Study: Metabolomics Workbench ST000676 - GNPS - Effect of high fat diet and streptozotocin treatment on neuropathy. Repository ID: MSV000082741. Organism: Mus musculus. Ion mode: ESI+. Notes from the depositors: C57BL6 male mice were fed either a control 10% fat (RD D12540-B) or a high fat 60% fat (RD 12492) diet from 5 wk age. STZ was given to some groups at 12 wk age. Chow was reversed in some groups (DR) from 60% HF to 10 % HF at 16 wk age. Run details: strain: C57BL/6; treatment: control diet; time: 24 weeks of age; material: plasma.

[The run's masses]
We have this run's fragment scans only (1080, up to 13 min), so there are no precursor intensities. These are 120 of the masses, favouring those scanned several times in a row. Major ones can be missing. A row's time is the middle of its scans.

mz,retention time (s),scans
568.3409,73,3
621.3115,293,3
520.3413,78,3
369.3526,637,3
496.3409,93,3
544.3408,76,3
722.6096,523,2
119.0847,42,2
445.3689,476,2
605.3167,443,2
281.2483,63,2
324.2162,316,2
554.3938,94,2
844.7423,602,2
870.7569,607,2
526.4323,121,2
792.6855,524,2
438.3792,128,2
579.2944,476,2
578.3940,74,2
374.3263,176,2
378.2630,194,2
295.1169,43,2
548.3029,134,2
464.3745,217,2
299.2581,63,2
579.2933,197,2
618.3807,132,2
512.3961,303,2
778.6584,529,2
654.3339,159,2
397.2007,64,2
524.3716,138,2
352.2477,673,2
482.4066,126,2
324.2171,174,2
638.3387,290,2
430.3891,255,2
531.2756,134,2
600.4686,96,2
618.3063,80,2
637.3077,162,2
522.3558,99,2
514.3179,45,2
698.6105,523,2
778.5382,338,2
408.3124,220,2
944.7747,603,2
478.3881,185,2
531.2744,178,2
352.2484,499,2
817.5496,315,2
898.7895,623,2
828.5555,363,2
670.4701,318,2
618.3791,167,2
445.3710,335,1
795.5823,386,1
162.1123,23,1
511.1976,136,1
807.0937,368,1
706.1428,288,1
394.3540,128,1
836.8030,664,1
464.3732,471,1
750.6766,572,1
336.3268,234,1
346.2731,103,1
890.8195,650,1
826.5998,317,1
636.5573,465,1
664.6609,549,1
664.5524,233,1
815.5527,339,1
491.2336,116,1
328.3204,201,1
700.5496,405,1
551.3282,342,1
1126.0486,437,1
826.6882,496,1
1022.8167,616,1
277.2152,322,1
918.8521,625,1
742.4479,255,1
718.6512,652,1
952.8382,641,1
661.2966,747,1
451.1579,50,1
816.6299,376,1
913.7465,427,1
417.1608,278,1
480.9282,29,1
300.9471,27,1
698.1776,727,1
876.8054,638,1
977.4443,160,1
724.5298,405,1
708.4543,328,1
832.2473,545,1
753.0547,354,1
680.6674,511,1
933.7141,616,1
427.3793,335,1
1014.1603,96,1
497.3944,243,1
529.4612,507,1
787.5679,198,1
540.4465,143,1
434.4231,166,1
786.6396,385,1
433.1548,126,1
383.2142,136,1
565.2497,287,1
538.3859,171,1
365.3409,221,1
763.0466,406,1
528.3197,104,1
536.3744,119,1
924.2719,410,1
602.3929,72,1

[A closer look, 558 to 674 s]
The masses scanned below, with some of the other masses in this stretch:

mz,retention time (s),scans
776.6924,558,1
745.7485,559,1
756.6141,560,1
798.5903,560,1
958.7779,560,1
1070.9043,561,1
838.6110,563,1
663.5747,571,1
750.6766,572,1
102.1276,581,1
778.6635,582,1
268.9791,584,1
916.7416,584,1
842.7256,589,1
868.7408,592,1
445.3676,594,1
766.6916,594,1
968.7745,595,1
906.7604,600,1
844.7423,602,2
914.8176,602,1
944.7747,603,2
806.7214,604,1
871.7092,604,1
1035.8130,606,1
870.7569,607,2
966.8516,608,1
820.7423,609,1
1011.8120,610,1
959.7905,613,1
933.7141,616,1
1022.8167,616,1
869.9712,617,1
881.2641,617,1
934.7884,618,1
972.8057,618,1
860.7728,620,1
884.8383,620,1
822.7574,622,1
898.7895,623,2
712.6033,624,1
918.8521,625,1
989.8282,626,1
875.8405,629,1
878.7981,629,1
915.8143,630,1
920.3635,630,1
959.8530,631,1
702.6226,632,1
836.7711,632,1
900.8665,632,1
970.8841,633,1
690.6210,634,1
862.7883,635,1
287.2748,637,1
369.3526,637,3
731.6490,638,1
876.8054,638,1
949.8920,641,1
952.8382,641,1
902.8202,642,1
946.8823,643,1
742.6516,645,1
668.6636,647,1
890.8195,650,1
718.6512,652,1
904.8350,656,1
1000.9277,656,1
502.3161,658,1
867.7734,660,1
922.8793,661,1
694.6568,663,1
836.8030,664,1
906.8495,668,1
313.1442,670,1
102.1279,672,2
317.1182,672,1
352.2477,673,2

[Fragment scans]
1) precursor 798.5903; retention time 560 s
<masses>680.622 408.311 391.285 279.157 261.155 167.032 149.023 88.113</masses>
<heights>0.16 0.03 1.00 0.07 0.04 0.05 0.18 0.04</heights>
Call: Ion formula probably C48H80NO8+. This ion alone may not settle the call. (p = 0.77).
Fragment ions:
  m/z 391.285 C24H39O4+
  m/z 149.023 C8H5O3+

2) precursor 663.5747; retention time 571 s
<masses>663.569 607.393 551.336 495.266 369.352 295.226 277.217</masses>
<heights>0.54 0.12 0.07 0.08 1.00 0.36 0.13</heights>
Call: C45H75O3+; most likely C45H74O3 as [M+H]+. No structure assigned. (p = 0.98).
Fragment ions:
  m/z 663.569 precursor
  m/z 369.352 C27H45+
  m/z 295.226 C18H31O3+
  m/z 277.217 C18H29O2+
Candidates for C45H74O3 [M+H]+, with the chance of each:
  CCCCCc1oc(CCCCCCC(=O)OC2CCC3(C)C(=CCC4C3CCC3(C)C(C(C)CCCC(C)C)CCC43)C2)c(C)c1C (0.14)
  something else (0.86)

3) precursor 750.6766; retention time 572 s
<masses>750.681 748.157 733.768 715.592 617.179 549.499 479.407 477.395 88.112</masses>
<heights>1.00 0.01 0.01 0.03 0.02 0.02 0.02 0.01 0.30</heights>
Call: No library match. Ranked ion formulas (unconfirmed): C43H93NO6P+, score 0.29. Fragments with one fitting formula: 88.112 C5H14N+.

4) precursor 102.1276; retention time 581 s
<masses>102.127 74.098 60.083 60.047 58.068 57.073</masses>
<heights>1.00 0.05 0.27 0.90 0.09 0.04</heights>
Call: Ion formula probably C6H16N+. Much of the strong signal is not assigned to this ion.

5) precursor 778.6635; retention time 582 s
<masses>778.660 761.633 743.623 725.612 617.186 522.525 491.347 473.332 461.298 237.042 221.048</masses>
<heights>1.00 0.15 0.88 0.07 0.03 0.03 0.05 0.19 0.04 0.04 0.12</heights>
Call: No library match. No formula scored well. Mass differences fit NH3 to 761.633, H2O + NH3 to 743.623.

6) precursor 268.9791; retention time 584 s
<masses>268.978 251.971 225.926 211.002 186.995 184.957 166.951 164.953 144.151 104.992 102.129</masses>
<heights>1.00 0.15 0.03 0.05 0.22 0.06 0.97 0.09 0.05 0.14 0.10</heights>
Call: Likely inorganic or metal-containing ion. (p = 0.80)

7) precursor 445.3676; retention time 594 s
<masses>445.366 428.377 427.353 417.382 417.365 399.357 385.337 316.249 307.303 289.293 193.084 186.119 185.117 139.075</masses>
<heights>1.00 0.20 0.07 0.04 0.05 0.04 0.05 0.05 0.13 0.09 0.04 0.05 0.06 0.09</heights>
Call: Likely siloxane background ion. A better scan would help confirm this. (p = 0.92)

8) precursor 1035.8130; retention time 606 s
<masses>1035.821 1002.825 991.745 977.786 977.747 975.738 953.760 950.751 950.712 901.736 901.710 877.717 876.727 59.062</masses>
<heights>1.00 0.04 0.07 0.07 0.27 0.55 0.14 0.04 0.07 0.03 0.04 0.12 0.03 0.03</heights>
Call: Ion formula probably C67H107N2O6+. This ion alone may not settle the call. (p = 0.59).
Fragment ions:
  m/z 1035.821 precursor
  m/z 991.745 C64H99N2O6+ (loss of C3H8)
  m/z 977.786 C65H103NO5+•
  m/z 977.747 C64H99NO6+•
  m/z 975.738 C65H99O6+ (loss of C2H8N2)
  m/z 953.760 C63H101O6+ (loss of C4H6N2)
  m/z 950.712 C61H94N2O6+•
  m/z 901.710 C62H93O4+ (loss of C5H14N2O2)
  m/z 876.727 C60H94NO3+ (loss of C7H13NO3)

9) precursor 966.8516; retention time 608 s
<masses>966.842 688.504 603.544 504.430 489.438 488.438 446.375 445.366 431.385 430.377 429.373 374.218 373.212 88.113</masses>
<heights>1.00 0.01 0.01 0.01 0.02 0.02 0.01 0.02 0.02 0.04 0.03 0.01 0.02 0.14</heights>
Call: Ion formula probably C62H112NO6+. A better scan would help confirm this. (p = 0.70).
Fragment ions:
  m/z 966.842 precursor
  m/z 488.438 C36H56+•
  m/z 446.375 C29H50O3+•
  m/z 445.366 C29H49O3+
  m/z 429.373 C29H49O2+

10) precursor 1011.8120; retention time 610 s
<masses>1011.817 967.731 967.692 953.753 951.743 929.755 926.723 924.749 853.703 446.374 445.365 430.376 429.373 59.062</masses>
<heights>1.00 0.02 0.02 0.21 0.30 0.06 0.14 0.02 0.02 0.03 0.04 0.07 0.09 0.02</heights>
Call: Ion formula probably C65H107N2O6+. This ion alone may not settle the call. (p = 0.74).
Fragment ions:
  m/z 1011.817 precursor
  m/z 953.753 C63H101O6+ (loss of C2H6N2)
  m/z 951.743 C63H99O6+ (loss of C2H8N2)
  m/z 929.755 C61H101O6+ (loss of C4H6N2)
  m/z 926.723 C60H96NO6+ (loss of C5H11N)
  m/z 924.749 C61H98NO5+ (loss of C4H9NO)
  m/z 429.373 C29H49O2+

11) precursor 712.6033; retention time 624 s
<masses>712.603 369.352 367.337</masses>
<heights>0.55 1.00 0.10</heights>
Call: Ion formula probably C49H78NO2+. (p = 0.62).
Fragment ions:
  m/z 712.603 precursor
  m/z 369.352 C27H45+
  m/z 367.337 C27H43+

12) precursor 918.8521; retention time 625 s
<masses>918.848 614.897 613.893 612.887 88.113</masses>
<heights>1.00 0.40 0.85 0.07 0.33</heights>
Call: Ion formula probably C58H112NO6+. A better scan would help confirm this.

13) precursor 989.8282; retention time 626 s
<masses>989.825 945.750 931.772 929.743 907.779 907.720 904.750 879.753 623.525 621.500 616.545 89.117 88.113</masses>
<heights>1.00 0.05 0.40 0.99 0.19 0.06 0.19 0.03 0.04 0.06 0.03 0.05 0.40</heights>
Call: Ion formula probably C63H109N2O6+. This ion alone may not settle the call. (p = 0.52).
Fragment ions:
  m/z 989.825 precursor
  m/z 931.772 C61H103O6+ (loss of C2H6N2)
  m/z 929.743 C60H99NO6+•
  m/z 904.750 C62H98NO3+
  m/z 623.525 C38H71O6+
  m/z 621.500 C40H65N2O3+
  m/z 88.113 C5H14N+

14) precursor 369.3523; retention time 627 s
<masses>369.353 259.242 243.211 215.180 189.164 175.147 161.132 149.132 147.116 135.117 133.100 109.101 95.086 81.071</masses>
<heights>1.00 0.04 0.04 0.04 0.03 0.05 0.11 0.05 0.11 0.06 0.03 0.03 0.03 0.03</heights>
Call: Composition C27H45+; not identified further. (p = 1.00). Likely class: Steroids and steroid derivatives.
Fragment ions:
  m/z 369.353 precursor
  m/z 259.242 C19H31+ (loss of C8H14)
  m/z 243.211 C18H27+ (loss of C9H18)
  m/z 215.180 C16H23+ (loss of C11H22)
  m/z 189.164 C14H21+ (loss of C13H24)
  m/z 175.147 C13H19+ (loss of C14H26)
  m/z 161.132 C12H17+
  m/z 149.132 C11H17+
  m/z 147.116 C11H15+
  m/z 135.117 C10H15+
  m/z 133.100 C10H13+
  m/z 109.101 C8H13+
  m/z 95.086 C7H11+
  m/z 81.071 C6H9+

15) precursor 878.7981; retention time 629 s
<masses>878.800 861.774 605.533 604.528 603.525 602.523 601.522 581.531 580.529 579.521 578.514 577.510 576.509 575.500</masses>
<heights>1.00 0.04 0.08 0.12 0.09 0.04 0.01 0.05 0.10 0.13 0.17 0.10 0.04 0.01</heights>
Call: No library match. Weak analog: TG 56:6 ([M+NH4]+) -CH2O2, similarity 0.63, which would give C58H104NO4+. No formula scored well.

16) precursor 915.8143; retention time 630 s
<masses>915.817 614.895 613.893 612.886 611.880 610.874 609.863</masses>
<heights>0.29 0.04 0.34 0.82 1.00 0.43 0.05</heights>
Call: Composition C57H107N2O6+; not identified further. This ion alone may not settle the call. Much of the strong signal is not assigned to this ion.

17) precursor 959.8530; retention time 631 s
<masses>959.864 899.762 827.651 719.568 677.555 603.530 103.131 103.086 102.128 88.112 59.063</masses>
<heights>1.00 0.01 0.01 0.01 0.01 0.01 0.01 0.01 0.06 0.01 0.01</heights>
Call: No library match. No formula scored well. Fragments with one fitting formula: 103.086 C4H11N2O+, 102.128 C6H16N+, 88.112 C5H14N+.

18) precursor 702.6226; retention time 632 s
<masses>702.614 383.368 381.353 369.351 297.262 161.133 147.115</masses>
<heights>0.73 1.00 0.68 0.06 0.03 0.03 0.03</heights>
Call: [M+NH4]+ of C48H76O2; a weak lead is SE 28:1/20:5, CCC=CCC=CCC=CCC=CCC=CCCCC(=O)OC1CCC2(C)C(=CCC3C2CCC2(C)C(C(C)CCC(C)C(C)C)CCC32)C1 or something close to it. (p = 0.56).
Fragment ions:
  m/z 702.614 precursor
  m/z 383.368 C28H47+
  m/z 381.353 C28H45+
  m/z 369.351 C27H45+

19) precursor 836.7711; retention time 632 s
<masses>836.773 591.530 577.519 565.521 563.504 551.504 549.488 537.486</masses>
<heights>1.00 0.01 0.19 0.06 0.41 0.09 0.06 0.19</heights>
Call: [M+NH4]+ of TG 49:1, C52H98O6 (rule-based lipid annotation).
Fragment ions:
  m/z 836.773 precursor
  m/z 577.519 C37H69O4+
  m/z 565.521 C36H69O4+
  m/z 563.504 C36H67O4+
  m/z 551.504 C35H67O4+
  m/z 549.488 C35H65O4+
  m/z 537.486 C34H65O4+

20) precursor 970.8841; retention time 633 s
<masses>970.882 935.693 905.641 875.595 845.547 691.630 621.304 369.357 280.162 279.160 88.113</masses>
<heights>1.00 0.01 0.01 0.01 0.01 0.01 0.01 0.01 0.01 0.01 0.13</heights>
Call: Ion formula probably C62H116NO6+. A better scan would help confirm this. (p = 0.75).
Fragment ions:
  m/z 970.882 precursor
  m/z 279.160 C16H23O4+

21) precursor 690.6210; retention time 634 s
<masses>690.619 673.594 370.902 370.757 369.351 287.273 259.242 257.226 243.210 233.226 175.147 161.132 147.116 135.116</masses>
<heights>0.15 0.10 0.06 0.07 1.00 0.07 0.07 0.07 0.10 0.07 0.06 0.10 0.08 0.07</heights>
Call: Level 3: CE 20:4 | C47H76O2 | [M+NH4]+.
Fragment ions:
  m/z 690.619 precursor
  m/z 673.594 C47H77O2+ (loss of NH3)
  m/z 369.351 C27H45+
  m/z 287.273 C21H35+
  m/z 259.242 C19H31+
  m/z 257.226 C19H29+
  m/z 243.210 C18H27+
  m/z 233.226 C17H29+
  m/z 175.147 C13H19+
  m/z 161.132 C12H17+
  m/z 147.116 C11H15+
  m/z 135.116 C10H15+

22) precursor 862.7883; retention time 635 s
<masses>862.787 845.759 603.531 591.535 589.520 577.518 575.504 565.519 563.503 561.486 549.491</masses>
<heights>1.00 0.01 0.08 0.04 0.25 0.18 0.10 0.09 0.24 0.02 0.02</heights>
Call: Lipid: TG 51:2 (C54H100O6, [M+NH4]+).
Fragment ions:
  m/z 862.787 precursor
  m/z 845.759 C54H101O6+ (loss of NH3)
  m/z 603.531 C39H71O4+
  m/z 591.535 C38H71O4+
  m/z 589.520 C38H69O4+
  m/z 577.518 C37H69O4+
  m/z 575.504 C37H67O4+
  m/z 565.519 C36H69O4+
  m/z 563.503 C36H67O4+
  m/z 561.486 C36H65O4+
  m/z 549.491 C35H65O4+

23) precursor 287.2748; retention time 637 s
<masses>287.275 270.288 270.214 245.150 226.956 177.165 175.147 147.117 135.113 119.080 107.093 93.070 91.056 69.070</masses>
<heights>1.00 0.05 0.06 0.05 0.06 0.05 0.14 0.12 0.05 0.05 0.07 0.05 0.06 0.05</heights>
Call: Ion formula probably C21H35+.

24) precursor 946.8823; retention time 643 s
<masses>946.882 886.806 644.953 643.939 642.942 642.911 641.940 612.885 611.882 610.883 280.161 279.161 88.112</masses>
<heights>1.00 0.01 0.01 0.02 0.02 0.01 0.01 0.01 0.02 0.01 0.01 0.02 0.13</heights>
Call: Ion formula probably C60H116NO6+. (p = 0.64)

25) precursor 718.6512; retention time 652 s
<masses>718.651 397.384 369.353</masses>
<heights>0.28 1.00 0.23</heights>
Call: [M+NH4]+ of C49H80O2; a weak lead is SE 29:1/20:4, CCC=CCC=CCC=CCC=CCCCCCCC(=O)OC1CCC2(C)C(=CCC3C2CCC2(C)C(C(C)CCC(CC)C(C)C)CCC32)C1 or something close to it. (p = 0.62). Likely class: Steroids and steroid derivatives.
Fragment ions:
  m/z 718.651 precursor
  m/z 397.384 C29H49+
  m/z 369.353 C27H45+

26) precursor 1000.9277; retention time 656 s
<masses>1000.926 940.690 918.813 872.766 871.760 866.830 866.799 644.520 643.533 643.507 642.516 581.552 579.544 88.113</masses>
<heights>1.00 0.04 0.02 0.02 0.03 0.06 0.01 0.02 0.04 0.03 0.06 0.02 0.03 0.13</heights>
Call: Ion formula probably C64H122NO6+.

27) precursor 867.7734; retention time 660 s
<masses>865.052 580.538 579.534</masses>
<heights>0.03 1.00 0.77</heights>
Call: Ion formula probably C53H103O8+. A better scan would help confirm this.

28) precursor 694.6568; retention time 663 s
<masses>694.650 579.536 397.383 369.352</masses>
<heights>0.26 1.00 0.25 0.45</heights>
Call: Ion formula probably C47H84NO2+. (p = 0.78).
Fragment ions:
  m/z 694.650 precursor
  m/z 579.536 C40H69NO+•
  m/z 397.383 C29H49+
  m/z 369.352 C27H45+

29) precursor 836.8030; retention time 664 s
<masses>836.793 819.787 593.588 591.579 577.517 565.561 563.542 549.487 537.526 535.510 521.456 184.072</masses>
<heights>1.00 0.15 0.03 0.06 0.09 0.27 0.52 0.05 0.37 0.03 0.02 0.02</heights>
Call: Ion formula probably C53H106NO5+. A better scan would help confirm this. (p = 0.55).
Fragment ions:
  m/z 593.588 C39H77O3+
  m/z 563.542 C37H71O3+
  m/z 537.526 C35H69O3+
  m/z 535.510 C35H67O3+

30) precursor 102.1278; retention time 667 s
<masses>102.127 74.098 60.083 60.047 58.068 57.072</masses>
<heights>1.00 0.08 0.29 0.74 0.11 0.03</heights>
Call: Ion formula probably C6H16N+. Possibly formed in the source. Much of the strong signal is not assigned to this ion.

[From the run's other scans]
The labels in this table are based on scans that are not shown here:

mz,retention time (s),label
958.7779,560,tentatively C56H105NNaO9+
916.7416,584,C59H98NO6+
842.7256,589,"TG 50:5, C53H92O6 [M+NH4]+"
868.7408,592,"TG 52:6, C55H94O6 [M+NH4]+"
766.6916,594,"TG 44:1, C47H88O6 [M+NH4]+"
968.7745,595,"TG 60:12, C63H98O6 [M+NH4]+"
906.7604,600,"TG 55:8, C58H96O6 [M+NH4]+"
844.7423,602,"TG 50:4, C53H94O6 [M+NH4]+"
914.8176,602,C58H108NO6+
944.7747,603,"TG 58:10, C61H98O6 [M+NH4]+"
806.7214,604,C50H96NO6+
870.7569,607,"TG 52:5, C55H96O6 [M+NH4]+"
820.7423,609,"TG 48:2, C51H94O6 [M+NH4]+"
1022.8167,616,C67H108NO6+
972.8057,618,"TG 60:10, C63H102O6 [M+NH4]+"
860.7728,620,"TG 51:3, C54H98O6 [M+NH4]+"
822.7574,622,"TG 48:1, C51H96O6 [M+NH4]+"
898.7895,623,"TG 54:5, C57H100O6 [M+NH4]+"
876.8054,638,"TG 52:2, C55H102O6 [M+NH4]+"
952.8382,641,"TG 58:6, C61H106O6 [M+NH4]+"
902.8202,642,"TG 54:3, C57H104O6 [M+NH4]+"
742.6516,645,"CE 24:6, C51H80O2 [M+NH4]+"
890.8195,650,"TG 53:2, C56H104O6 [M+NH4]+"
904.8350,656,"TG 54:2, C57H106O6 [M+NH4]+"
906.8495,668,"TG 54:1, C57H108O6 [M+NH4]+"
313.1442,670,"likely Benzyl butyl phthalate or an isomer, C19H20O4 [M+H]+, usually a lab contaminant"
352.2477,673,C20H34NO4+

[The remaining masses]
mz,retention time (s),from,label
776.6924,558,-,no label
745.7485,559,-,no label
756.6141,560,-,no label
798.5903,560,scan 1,tentatively C48H80NO8+
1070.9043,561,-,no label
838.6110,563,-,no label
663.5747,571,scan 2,probably C45H74O3 [M+H]+
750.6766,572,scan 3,no label
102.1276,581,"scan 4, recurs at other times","tentatively C6H16N+ (the spectrum may be mixed) (perhaps background, or a peak's tail)"
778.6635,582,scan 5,no label
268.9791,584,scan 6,probably an inorganic or metal-containing ion
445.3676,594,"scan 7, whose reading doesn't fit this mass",no label
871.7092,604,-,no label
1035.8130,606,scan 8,tentatively C67H107N2O6+
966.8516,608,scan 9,tentatively C62H112NO6+
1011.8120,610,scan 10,tentatively C65H107N2O6+
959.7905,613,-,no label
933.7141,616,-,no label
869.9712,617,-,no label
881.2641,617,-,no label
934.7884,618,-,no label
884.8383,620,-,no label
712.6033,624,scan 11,tentatively C49H78NO2+
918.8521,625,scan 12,tentatively C58H112NO6+
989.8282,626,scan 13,tentatively C63H109N2O6+
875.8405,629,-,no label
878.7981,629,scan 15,no label
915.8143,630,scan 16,probably C57H107N2O6+ (the spectrum may be mixed)
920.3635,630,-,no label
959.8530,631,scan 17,no label
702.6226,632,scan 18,"tentatively SE 28:1/20:5 or an isomer, C48H76O2 [M+NH4]+"
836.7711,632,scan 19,"TG 49:1, C52H98O6 [M+NH4]+"
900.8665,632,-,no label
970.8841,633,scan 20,tentatively C62H116NO6+
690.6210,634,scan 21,"CE 20:4, C47H76O2 [M+NH4]+"
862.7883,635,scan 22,"TG 51:2, C54H100O6 [M+NH4]+"
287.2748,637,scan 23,tentatively C21H35+
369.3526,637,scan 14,C27H45+
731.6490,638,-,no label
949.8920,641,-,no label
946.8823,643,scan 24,tentatively C60H116NO6+
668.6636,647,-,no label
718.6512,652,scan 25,"tentatively SE 29:1/20:4 or an isomer, C49H80O2 [M+NH4]+"
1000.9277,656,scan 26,tentatively C64H122NO6+
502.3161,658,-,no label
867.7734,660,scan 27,tentatively C53H103O8+
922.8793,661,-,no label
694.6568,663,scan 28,tentatively C47H84NO2+
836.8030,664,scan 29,tentatively C53H106NO5+
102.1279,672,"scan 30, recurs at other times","tentatively C6H16N+ (the spectrum may be mixed) (perhaps background, or a peak's tail)"
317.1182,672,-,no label